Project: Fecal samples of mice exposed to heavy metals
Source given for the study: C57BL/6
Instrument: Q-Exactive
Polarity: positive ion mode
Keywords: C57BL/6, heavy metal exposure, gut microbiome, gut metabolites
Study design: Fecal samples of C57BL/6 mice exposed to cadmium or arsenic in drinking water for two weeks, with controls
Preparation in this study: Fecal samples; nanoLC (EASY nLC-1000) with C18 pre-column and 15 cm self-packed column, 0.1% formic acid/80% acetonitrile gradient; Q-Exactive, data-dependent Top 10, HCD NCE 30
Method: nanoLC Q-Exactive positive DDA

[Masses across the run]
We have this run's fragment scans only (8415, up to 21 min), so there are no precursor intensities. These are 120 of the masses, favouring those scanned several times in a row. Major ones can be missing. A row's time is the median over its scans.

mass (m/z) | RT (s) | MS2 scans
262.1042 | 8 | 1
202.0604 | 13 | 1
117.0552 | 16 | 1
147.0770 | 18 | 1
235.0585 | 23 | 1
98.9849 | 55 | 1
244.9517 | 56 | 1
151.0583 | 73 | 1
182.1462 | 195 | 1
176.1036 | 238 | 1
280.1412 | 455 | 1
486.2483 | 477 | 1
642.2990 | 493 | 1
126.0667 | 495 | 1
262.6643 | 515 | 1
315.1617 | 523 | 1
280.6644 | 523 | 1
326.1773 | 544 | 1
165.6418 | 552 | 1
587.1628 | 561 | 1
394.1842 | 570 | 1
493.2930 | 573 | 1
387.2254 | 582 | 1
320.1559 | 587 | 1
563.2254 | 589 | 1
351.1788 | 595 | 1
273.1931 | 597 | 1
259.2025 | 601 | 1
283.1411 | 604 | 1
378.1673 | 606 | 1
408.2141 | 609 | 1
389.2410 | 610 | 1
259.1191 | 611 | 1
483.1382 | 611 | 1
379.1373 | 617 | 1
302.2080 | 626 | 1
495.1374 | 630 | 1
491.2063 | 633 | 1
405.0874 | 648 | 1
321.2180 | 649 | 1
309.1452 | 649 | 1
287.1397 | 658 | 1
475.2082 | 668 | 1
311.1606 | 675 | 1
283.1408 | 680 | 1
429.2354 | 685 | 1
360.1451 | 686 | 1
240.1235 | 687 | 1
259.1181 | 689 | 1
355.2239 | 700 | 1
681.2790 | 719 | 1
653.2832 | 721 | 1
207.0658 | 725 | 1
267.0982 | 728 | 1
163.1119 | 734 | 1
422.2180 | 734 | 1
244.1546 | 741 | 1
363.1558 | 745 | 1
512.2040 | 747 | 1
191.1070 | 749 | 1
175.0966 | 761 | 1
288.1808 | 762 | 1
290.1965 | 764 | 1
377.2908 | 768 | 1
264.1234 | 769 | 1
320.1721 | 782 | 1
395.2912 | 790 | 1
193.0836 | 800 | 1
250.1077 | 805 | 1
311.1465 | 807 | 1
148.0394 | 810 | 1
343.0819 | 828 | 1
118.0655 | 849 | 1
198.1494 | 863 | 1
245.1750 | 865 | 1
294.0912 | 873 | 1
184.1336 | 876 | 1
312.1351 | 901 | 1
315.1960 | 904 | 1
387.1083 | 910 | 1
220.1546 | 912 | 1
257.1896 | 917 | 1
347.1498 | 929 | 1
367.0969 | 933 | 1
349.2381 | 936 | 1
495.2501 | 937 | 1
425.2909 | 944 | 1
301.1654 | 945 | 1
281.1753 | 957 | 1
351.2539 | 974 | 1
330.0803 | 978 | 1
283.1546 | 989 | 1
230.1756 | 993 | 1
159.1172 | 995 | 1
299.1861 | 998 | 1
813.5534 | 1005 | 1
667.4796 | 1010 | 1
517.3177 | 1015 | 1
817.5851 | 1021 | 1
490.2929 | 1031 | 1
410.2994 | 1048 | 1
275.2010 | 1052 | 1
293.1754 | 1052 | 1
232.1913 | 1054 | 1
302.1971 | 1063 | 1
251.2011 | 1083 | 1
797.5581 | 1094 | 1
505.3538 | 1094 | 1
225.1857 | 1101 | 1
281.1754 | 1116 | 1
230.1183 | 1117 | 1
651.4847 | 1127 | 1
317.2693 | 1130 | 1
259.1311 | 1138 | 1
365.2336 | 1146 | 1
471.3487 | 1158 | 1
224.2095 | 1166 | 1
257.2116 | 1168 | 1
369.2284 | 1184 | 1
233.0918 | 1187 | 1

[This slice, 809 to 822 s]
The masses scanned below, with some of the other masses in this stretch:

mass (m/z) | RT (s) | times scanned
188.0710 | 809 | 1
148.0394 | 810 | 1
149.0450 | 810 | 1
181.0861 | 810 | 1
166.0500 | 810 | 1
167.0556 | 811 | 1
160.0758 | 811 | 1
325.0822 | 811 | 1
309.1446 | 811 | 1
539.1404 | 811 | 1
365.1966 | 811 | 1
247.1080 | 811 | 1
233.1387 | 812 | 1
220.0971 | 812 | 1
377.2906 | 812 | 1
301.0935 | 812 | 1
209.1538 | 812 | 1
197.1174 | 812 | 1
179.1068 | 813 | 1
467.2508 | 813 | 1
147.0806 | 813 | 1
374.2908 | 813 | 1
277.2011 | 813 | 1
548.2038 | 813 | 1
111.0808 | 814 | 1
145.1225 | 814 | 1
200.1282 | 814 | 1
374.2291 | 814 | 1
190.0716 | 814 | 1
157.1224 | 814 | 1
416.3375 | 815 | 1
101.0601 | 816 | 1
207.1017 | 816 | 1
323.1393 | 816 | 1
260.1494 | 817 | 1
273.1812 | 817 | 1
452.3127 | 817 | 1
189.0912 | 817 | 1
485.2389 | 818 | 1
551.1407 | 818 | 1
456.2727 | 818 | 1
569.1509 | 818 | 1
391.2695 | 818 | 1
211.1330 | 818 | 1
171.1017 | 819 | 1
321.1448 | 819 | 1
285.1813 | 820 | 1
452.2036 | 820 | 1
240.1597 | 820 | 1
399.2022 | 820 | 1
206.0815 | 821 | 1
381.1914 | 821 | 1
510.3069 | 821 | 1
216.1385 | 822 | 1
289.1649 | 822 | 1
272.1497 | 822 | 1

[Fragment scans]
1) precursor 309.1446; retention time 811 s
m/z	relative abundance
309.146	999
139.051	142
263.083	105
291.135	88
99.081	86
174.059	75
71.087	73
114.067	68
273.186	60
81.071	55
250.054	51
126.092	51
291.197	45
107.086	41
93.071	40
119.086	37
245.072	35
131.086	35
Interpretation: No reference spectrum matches. Formula: undetermined. Mass differences fit H2O to 291.135. Fragments with one fitting formula: 139.051 C6H7N2O2+, 131.086 C10H11+, 126.092 C7H12NO+, 119.086 C9H11+, 114.067 C4H8N3O+, 107.086 C8H11+, 99.081 C6H11O+, 93.071 C7H9+, 81.071 C6H9+, 71.087 C5H11+.

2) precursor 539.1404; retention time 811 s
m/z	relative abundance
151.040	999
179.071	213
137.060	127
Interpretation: Best ion formula, uncertain: C24H27O14+.
Candidates for C24H26O14 [M+H]+, with the chance of each: Tarenninoside G, COc1cc(C(=O)OC2C(O)C(CO)OC(OC3OC=C(C(=O)O)C4CC=C(C(=O)O)C34)C2O)ccc1O, p=0.06 | Tarenninoside C, COc1cc(C(=O)OCC2OC(OC3OC=C(C(=O)O)C4CC=C(C(=O)O)C34)C(O)C(O)C2O)ccc1O, p=0.06 | other, p=0.88
Assigned peaks: 179.071: C10H11O3+ | 151.040: C8H7O3+ | 137.060: C8H9O2+

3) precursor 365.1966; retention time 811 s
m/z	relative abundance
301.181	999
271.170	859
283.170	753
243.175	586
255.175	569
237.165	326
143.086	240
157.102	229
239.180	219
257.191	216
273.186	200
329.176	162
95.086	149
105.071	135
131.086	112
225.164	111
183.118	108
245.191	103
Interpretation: C20H29O6+; most likely C20H28O6 as [M+H]+. No structure assigned.
Candidates for C20H28O6 [M+H]+, with the chance of each: gibberellin A44 diacid, C=C1CC23CC1(O)CCC2C1(CO)CCCC(C)(C(=O)O)C1C3C(=O)O, p=0.14 | other, p=0.86
Assigned peaks: 329.176: C20H25O4+ (loss of 2 H2O) | 301.181: C19H25O3+ (loss of CH2O2 + H2O) | 283.170: C19H23O2+ | 273.186: C18H25O2+ (loss of C2H4O4) | 271.170: C18H23O2+ (loss of C2H6O4) | 257.191: C18H25O+ | 255.175: C18H23O+ | 245.191: C17H25O+ | 243.175: C17H23O+ | 239.180: C18H23+ | 237.165: C18H21+ | 225.164: C17H21+ | 183.118: C14H15+ | 157.102: C12H13+ | 143.086: C11H11+ | 131.086: C10H11+ | 105.071: C8H9+ | 95.086: C7H11+

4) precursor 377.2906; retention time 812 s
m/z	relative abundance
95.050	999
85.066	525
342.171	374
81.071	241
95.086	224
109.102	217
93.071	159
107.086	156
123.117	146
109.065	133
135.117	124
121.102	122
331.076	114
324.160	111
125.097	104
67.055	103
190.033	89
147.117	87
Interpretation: Ion formula C20H41O6+; adduct and structure open. Another ion of the same compound would help confirm this.
Assigned peaks: 147.117: C11H15+ | 135.117: C10H15+ | 125.097: C8H13O+ | 123.117: C9H15+ | 121.102: C9H13+ | 109.102: C8H13+ | 109.065: C7H9O+ | 107.086: C8H11+ | 95.086: C7H11+ | 95.050: C6H7O+ | 93.071: C7H9+ | 85.066: C5H9O+ | 81.071: C6H9+ | 67.055: C5H7+

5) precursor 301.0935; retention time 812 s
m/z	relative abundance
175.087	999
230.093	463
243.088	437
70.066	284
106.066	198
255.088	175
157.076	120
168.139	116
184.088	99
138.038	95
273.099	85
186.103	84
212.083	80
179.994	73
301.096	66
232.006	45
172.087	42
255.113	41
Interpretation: [M+H]+ of C14H12N4O4; a weak lead is 2-(7,8-dimethyl-2,4-dioxobenzo[g]pteridin-10-yl)acetic acid, Cc1cc2nc3c(=O)[nH]c(=O)nc-3n(CC(=O)O)c2cc1C or something close to it.
Candidates for C14H12N4O4 [M+H]+, with the chance of each: 2-(7,8-dimethyl-2,4-dioxobenzo[g]pteridin-10-yl)acetic acid, Cc1cc2nc3c(=O)[nH]c(=O)nc-3n(CC(=O)O)c2cc1C, p=0.36 | other, p=0.64
Assigned peaks: 301.096: C14H13N4O4+ (precursor) | 273.099: C13H13N4O3+ (loss of CO) | 255.088: C13H11N4O2+ (loss of CH2O2) | 243.088: C12H11N4O2+ (loss of C2H2O2) | 230.093: C12H12N3O2+ (loss of C2HNO2) | 212.083: C12H10N3O+ (loss of C2H3NO3) | 186.103: C11H12N3+ | 184.088: C11H10N3+ | 175.087: C10H11N2O+ | 172.087: C10H10N3+ | 157.076: C10H9N2+ | 106.066: C7H8N+ | 70.066: C4H8N+

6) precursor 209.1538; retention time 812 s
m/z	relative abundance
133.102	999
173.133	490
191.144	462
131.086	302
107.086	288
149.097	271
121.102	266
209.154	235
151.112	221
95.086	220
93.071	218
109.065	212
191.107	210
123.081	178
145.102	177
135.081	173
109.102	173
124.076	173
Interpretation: Ion formula C13H21O2+; adduct and structure open.
Assigned peaks: 209.154: C13H21O2+ (precursor) | 191.144: C13H19O+ (loss of H2O) | 173.133: C13H17+ (loss of 2 H2O) | 151.112: C10H15O+ (loss of C3H6O) | 149.097: C10H13O+ (loss of C3H8O) | 145.102: C11H13+ | 135.081: C9H11O+ (loss of C4H10O) | 133.102: C10H13+ (loss of C3H8O2) | 131.086: C10H11+ | 123.081: C8H11O+ (loss of C5H10O) | 121.102: C9H13+ (loss of C4H8O2) | 109.102: C8H13+ | 109.065: C7H9O+ | 107.086: C8H11+ | 95.086: C7H11+ | 93.071: C7H9+

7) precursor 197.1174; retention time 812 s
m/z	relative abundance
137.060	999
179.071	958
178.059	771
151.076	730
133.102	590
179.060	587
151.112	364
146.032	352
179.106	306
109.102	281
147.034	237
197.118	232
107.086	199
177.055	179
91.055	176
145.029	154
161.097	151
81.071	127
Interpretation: Best ion formula, uncertain: C11H17O3+.
Assigned peaks: 197.118: C11H17O3+ (precursor) | 161.097: C11H13O+ (loss of 2 H2O) | 151.112: C10H15O+ (loss of CH2O2) | 151.076: C9H11O2+ (loss of C2H6O) | 137.060: C8H9O2+ (loss of C3H8O) | 133.102: C10H13+ (loss of CH2O2 + H2O) | 109.102: C8H13+ (loss of C3H4O3) | 107.086: C8H11+ (loss of C3H6O3) | 91.055: C7H7+ | 81.071: C6H9+

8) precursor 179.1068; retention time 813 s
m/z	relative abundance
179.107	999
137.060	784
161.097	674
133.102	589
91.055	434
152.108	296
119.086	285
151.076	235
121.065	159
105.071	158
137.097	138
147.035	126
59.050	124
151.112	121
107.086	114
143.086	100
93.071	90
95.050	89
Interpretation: Ion formula C11H15O2+; adduct and structure open. Possibly formed in the source.
Assigned peaks: 179.107: C11H15O2+ (precursor) | 161.097: C11H13O+ (loss of H2O) | 151.112: C10H15O+ (loss of CO) | 151.076: C9H11O2+ (loss of C2H4) | 143.086: C11H11+ (loss of 2 H2O) | 137.097: C9H13O+ (loss of C2H2O) | 137.060: C8H9O2+ (loss of C3H6) | 133.102: C10H13+ (loss of CH2O2) | 121.065: C8H9O+ (loss of C3H6O) | 119.086: C9H11+ (loss of C2H4O2) | 107.086: C8H11+ (loss of C3H4O2) | 105.071: C8H9+ (loss of C3H6O2) | 95.050: C6H7O+ (loss of C5H8O) | 93.071: C7H9+ (loss of C4H6O2) | 91.055: C7H7+ (loss of C4H8O2) | 59.050: C3H7O+

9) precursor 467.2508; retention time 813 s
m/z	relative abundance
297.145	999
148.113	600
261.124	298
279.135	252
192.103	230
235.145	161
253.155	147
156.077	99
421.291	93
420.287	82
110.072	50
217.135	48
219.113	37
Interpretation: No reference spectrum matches. Candidate ion formulas, none certain: C22H35N4O7+ 0.14. Fragments with one fitting formula: 156.077 C6H10N3O2+, 148.113 C10H14N+.

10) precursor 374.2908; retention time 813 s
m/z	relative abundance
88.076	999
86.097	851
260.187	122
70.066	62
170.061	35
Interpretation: Best ion formula, uncertain: C20H40NO5+. Another ion of the same compound would help confirm this.
Assigned peaks: 260.187: C13H26NO4+ | 88.076: C4H10NO+ | 86.097: C5H12N+ | 70.066: C4H8N+

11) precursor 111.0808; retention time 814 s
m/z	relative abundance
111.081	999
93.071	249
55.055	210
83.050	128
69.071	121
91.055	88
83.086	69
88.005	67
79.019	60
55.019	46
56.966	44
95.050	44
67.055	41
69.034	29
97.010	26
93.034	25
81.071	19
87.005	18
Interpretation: C7H11O+; most likely C7H10O as [M+H]+. No structure assigned.
Assigned peaks: 111.081: C7H11O+ (precursor) | 95.050: C6H7O+ (loss of CH4) | 93.071: C7H9+ (loss of H2O) | 83.086: C6H11+ (loss of CO) | 83.050: C5H7O+ (loss of C2H4) | 81.071: C6H9+ (loss of CH2O) | 69.071: C5H9+ (loss of C2H2O) | 69.034: C4H5O+ (loss of C3H6) | 67.055: C5H7+ (loss of C2H4O) | 55.055: C4H7+ (loss of C3H4O) | 55.019: C3H3O+ (loss of C4H8)

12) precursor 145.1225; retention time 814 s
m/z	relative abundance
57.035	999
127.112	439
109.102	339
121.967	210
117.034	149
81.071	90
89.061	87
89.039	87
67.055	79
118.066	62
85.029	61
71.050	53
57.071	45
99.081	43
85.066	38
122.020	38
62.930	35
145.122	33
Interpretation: C8H17O2+; most likely C8H16O2 as [M+H]+. No structure assigned.
Candidates for C8H16O2 [M+H]+, with the chance of each: 6-hydroxy-6-methylheptan-3-one, CCC(=O)CCC(C)(C)O, p=0.11 | other, p=0.89
Assigned peaks: 145.122: C8H17O2+ (precursor) | 127.112: C8H15O+ (loss of H2O) | 109.102: C8H13+ (loss of 2 H2O) | 99.081: C6H11O+ (loss of C2H6O) | 81.071: C6H9+ | 71.050: C4H7O+ (loss of C4H10O) | 67.055: C5H7+ | 57.071: C4H9+ (loss of C4H8O2) | 57.035: C3H5O+ (loss of C5H12O)

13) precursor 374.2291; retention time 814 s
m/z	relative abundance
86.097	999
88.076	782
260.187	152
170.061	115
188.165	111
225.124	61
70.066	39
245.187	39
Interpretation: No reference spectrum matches. Candidate ion formulas, none certain: C17H32N3O6+ 0.37. Fragments with one fitting formula: 88.076 C4H10NO+, 86.097 C5H12N+.

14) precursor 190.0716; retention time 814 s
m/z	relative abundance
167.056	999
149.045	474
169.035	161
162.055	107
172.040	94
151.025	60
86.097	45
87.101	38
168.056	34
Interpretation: Likely siloxane background ion.

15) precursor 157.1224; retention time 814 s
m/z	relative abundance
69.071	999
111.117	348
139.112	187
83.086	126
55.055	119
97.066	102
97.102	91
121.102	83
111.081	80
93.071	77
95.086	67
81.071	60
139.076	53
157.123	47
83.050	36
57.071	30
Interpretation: C9H17O2+; most likely C9H16O2 as [M+H]+. No structure assigned. Class: Lactones.
Candidates for C9H16O2 [M+H]+, with the chance of each: Delta-nonalactone, CCCCC1CCCC(=O)O1, p=0.05 | 5-butan-2-yl-3-methyloxolan-2-one, CCC(C)C1CC(C)C(=O)O1, p=0.04 | 3-methyl-6-propyloxan-2-one, CCCC1CCC(C)C(=O)O1, p=0.04 | 7-ethyl-3-methyloxepan-2-one, CCC1CCCC(C)C(=O)O1, p=0.04 | other, p=0.83
Assigned peaks: 157.123: C9H17O2+ (precursor) | 139.112: C9H15O+ (loss of H2O) | 121.102: C9H13+ (loss of 2 H2O) | 111.117: C8H15+ (loss of CH2O2) | 111.081: C7H11O+ (loss of C2H6O) | 97.102: C7H13+ (loss of C2H4O2) | 97.066: C6H9O+ (loss of C3H8O) | 95.086: C7H11+ (loss of C2H6O2) | 93.071: C7H9+ | 83.086: C6H11+ (loss of C3H6O2) | 81.071: C6H9+ (loss of C3H8O2) | 69.071: C5H9+ (loss of C4H8O2) | 55.055: C4H7+

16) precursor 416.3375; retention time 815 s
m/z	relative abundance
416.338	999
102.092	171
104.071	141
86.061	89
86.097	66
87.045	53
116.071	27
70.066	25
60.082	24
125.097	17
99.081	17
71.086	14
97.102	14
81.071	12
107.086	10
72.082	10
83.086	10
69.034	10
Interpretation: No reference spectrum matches. Candidate ion formulas, none certain: C23H46NO5+ 0.88. Under C23H46NO5+: assigned product ions: 125.097 C8H13O+, 116.071 C5H10NO2+, 107.086 C8H11+, 104.071 C4H10NO2+, 102.092 C5H12NO+, 99.081 C6H11O+, 97.102 C7H13+, 87.045 C4H7O2+, 86.097 C5H12N+, 86.061 C4H8NO+, 83.086 C6H11+, 81.071 C6H9+, 72.082 C4H10N+, 71.086 C5H11+, 70.066 C4H8N+, 69.034 C4H5O+, 60.082 C3H10N+.

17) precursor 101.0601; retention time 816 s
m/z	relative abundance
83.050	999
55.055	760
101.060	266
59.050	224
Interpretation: C5H9O2+; most likely C5H8O2 as [M+H]+. No structure assigned.
Candidates for C5H8O2 [M+H]+, with the chance of each: 5-valerolactone, O=C1CCCCO1, p=0.24 | pent-2-enoic acid, CCC=CC(=O)O, p=0.09 | 4-ethyloxetan-2-one, CCC1CC(=O)O1, p=0.05 | other, p=0.62
Assigned peaks: 101.060: C5H9O2+ (precursor) | 83.050: C5H7O+ (loss of H2O) | 59.050: C3H7O+ (loss of C2H2O) | 55.055: C4H7+ (loss of CH2O2)

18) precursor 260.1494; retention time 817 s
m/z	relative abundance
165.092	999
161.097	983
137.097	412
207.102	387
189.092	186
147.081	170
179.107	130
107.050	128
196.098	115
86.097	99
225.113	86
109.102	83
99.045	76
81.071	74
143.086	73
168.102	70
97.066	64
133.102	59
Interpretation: C12H22NO5+; most likely C12H18O5 as [M+NH4]+. No structure assigned.
Assigned peaks: 225.113: C12H17O4+ (loss of H2O + NH3) | 207.102: C12H15O3+ (loss of 2 H2O + NH3) | 196.098: C10H14NO3+ | 189.092: C12H13O2+ | 179.107: C11H15O2+ | 168.102: C9H14NO2+ (loss of C3H8O3) | 165.092: C10H13O2+ | 161.097: C11H13O+ | 147.081: C10H11O+ | 143.086: C11H11+ | 137.097: C9H13O+ | 133.102: C10H13+ | 109.102: C8H13+ | 107.050: C7H7O+ | 99.045: C5H7O2+ | 97.066: C6H9O+ | 81.071: C6H9+

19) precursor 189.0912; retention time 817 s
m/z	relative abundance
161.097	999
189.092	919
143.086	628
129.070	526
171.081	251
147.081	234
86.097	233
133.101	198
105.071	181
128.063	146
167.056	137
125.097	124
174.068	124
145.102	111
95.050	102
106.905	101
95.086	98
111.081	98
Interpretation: Formula only (level 4): ion C12H13O2+; adduct uncertain.
Assigned peaks: 189.092: C12H13O2+ (precursor) | 174.068: C11H10O2+• | 171.081: C12H11O+ (loss of H2O) | 161.097: C11H13O+ (loss of CO) | 147.081: C10H11O+ (loss of C2H2O) | 145.102: C11H13+ (loss of CO2) | 143.086: C11H11+ (loss of CH2O2) | 133.101: C10H13+ (loss of C2O2) | 129.070: C10H9+ (loss of C2H4O2) | 128.063: C10H8+• | 105.071: C8H9+ (loss of C4H4O2) | 95.050: C6H7O+ (loss of C6H6O)

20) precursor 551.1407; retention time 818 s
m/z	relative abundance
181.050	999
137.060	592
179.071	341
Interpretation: Ion formula C25H27O14+; adduct and structure open.
Assigned peaks: 181.050: C9H9O4+ | 179.071: C10H11O3+ | 137.060: C8H9O2+

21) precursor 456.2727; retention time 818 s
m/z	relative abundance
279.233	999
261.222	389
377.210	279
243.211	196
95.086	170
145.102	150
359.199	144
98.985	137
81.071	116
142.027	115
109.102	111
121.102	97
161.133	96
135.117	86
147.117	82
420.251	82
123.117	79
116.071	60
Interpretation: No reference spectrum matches. Candidate ion formulas, none certain: C20H43NO8P+ 0.63. Top candidate: [M+H]+ of C20H42NO8P. Under C20H43NO8P+: assigned product ions: 377.210 C18H34O6P+, 359.199 C18H32O5P+, 279.233 C18H31O2+, 261.222 C18H29O+, 243.211 C18H27+, 161.133 C12H17+, 147.117 C11H15+, 145.102 C11H13+, 142.027 C2H9NO4P+, 135.117 C10H15+, 123.117 C9H15+, 121.102 C9H13+, 116.071 C5H10NO2+, 109.102 C8H13+, 98.985 H4O4P+, 95.086 C7H11+, 81.071 C6H9+.

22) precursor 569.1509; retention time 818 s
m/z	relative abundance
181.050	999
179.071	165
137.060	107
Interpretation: Best ion formula, uncertain: C25H29O15+.
Assigned peaks: 181.050: C9H9O4+ | 179.071: C10H11O3+ | 137.060: C8H9O2+

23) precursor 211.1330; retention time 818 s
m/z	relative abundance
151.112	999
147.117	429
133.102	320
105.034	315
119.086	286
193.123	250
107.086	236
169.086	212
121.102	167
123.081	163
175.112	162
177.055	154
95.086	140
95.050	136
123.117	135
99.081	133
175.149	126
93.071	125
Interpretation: Ion formula C12H19O3+; adduct and structure open.
Assigned peaks: 193.123: C12H17O2+ (loss of H2O) | 175.112: C12H15O+ (loss of 2 H2O) | 169.086: C9H13O3+ (loss of C3H6) | 151.112: C10H15O+ (loss of C2H4O2) | 147.117: C11H15+ (loss of CH2O2 + H2O) | 133.102: C10H13+ (loss of C2H6O3) | 123.117: C9H15+ (loss of C3H4O3) | 123.081: C8H11O+ (loss of C4H8O2) | 121.102: C9H13+ (loss of C3H6O3) | 119.086: C9H11+ (loss of C3H8O3) | 107.086: C8H11+ | 105.034: C7H5O+ | 99.081: C6H11O+ | 95.086: C7H11+ | 95.050: C6H7O+ | 93.071: C7H9+

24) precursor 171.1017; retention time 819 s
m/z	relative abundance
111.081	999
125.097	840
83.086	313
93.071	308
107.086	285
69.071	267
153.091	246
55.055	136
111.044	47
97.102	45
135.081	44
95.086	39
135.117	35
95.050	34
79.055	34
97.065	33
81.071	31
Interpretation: Ion formula C9H15O3+; adduct and structure open.
Assigned peaks: 153.091: C9H13O2+ (loss of H2O) | 135.081: C9H11O+ (loss of 2 H2O) | 125.097: C8H13O+ (loss of CH2O2) | 111.081: C7H11O+ (loss of C2H4O2) | 111.044: C6H7O2+ (loss of C3H8O) | 107.086: C8H11+ (loss of CH2O2 + H2O) | 97.102: C7H13+ (loss of C2H2O3) | 93.071: C7H9+ (loss of C2H6O3) | 83.086: C6H11+ (loss of C3H4O3) | 69.071: C5H9+ | 55.055: C4H7+

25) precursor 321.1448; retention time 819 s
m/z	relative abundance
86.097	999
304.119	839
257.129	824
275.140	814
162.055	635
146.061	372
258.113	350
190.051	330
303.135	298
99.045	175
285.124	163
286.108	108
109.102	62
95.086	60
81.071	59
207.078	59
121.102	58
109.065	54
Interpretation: Best ion formula, uncertain: C16H21N2O5+. This spectrum alone may not be enough to confirm it.
Assigned peaks: 304.119: C16H18NO5+ (loss of NH3) | 303.135: C16H19N2O4+ (loss of H2O) | 286.108: C16H16NO4+ (loss of H2O + NH3) | 285.124: C16H17N2O3+ (loss of 2 H2O) | 275.140: C15H19N2O3+ (loss of CH2O2) | 258.113: C15H16NO3+ (loss of CH5NO2) | 257.129: C15H17N2O2+ (loss of CH2O2 + H2O) | 207.078: C10H11N2O3+ | 190.051: C10H8NO3+ | 162.055: C9H8NO2+ | 146.061: C9H8NO+ | 121.102: C9H13+ | 109.102: C8H13+ | 109.065: C7H9O+ | 99.045: C5H7O2+ | 95.086: C7H11+ | 86.097: C5H12N+ | 81.071: C6H9+

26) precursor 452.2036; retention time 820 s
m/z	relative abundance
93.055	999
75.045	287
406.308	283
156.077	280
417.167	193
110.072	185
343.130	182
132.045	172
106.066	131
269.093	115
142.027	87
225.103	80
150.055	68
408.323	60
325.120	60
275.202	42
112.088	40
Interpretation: C21H30N3O8+; most likely C21H26N2O8 as [M+NH4]+. No structure assigned. This scan alone may not settle the call.
Candidates for C21H26N2O8 [M+NH4]+, with the chance of each: O=C(Nc1ccc(Cc2ccc(NC(=O)OCC(O)CO)cc2)cc1)OCC(O)CO (in silico), p=0.15 | O=C(Nc1ccc(Cc2ccc(NC(=O)OC(CO)CO)cc2)cc1)OC(CO)CO, p=0.04 | other, p=0.81
Assigned peaks: 417.167: C21H25N2O7+ (loss of H2O + NH3) | 343.130: C18H19N2O5+ | 325.120: C18H17N2O4+ | 275.202: C18H27O2+ | 225.103: C14H13N2O+ | 156.077: C6H10N3O2+ | 150.055: C8H8NO2+ | 132.045: C8H6NO+ | 110.072: C5H8N3+ | 106.066: C7H8N+ | 93.055: C3H9O3+ | 75.045: C3H7O2+

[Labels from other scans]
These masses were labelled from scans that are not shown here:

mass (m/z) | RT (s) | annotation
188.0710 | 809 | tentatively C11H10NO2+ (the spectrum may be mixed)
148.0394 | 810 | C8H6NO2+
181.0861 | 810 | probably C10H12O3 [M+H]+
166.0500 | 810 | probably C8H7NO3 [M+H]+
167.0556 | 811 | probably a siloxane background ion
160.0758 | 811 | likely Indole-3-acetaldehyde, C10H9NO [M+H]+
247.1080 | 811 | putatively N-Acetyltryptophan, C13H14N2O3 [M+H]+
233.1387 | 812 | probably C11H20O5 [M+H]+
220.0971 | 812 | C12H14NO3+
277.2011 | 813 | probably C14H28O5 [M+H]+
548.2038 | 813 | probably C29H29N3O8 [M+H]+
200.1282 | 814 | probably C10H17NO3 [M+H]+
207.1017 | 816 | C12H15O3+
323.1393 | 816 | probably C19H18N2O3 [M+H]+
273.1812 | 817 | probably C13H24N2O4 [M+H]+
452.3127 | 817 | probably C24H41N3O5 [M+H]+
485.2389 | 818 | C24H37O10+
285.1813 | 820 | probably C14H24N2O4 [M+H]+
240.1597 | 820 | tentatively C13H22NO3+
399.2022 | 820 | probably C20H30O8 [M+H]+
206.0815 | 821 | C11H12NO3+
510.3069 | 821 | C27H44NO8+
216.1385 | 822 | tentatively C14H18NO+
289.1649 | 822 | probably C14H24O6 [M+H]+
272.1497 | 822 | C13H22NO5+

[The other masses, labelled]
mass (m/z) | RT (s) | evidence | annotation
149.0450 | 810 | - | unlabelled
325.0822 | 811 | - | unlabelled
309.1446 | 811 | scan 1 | unlabelled
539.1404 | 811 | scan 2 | tentatively C24H27O14+
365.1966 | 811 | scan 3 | probably C20H28O6 [M+H]+
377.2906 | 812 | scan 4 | probably C20H41O6+
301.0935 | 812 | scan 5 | tentatively 2-(7,8-dimethyl-2,4-dioxobenzo[g]pteridin-10-yl)acetic acid or an isomer, C14H12N4O4 [M+H]+
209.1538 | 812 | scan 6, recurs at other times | C13H21O2+ (perhaps background, or a peak's tail)
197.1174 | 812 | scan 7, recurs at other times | tentatively C11H17O3+ (perhaps background, or a peak's tail)
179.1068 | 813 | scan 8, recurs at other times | C11H15O2+ (perhaps background, or a peak's tail)
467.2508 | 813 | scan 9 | unlabelled
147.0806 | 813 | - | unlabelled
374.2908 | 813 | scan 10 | tentatively C20H40NO5+
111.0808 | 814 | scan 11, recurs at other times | probably C7H10O [M+H]+ (perhaps background, or a peak's tail)
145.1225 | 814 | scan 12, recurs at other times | probably C8H16O2 [M+H]+ (perhaps background, or a peak's tail)
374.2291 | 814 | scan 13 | unlabelled
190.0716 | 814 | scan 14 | probably a siloxane background ion
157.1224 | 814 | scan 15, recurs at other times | probably C9H16O2 [M+H]+ (perhaps background, or a peak's tail)
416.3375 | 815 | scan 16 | unlabelled
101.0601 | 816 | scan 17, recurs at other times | probably C5H8O2 [M+H]+ (perhaps background, or a peak's tail)
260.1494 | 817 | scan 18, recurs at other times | probably C12H18O5 [M+NH4]+ (perhaps background, or a peak's tail)
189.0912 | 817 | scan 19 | C12H13O2+
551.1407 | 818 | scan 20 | C25H27O14+
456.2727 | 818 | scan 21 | unlabelled
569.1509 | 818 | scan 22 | tentatively C25H29O15+
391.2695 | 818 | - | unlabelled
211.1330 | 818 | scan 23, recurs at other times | C12H19O3+ (perhaps background, or a peak's tail)
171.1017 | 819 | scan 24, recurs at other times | C9H15O3+ (perhaps background, or a peak's tail)
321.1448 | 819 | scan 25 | tentatively C16H21N2O5+
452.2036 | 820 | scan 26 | probably C21H26N2O8 [M+NH4]+
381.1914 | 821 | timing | probably [M+H-H2O]+ of the molecule that gives 399.2022 (C20H30O8)

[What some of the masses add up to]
- At 820 s, 2 masses probably come from one molecule, C20H30O8: 399.2022 [M+H]+ and 381.1914 [M+H-H2O]+.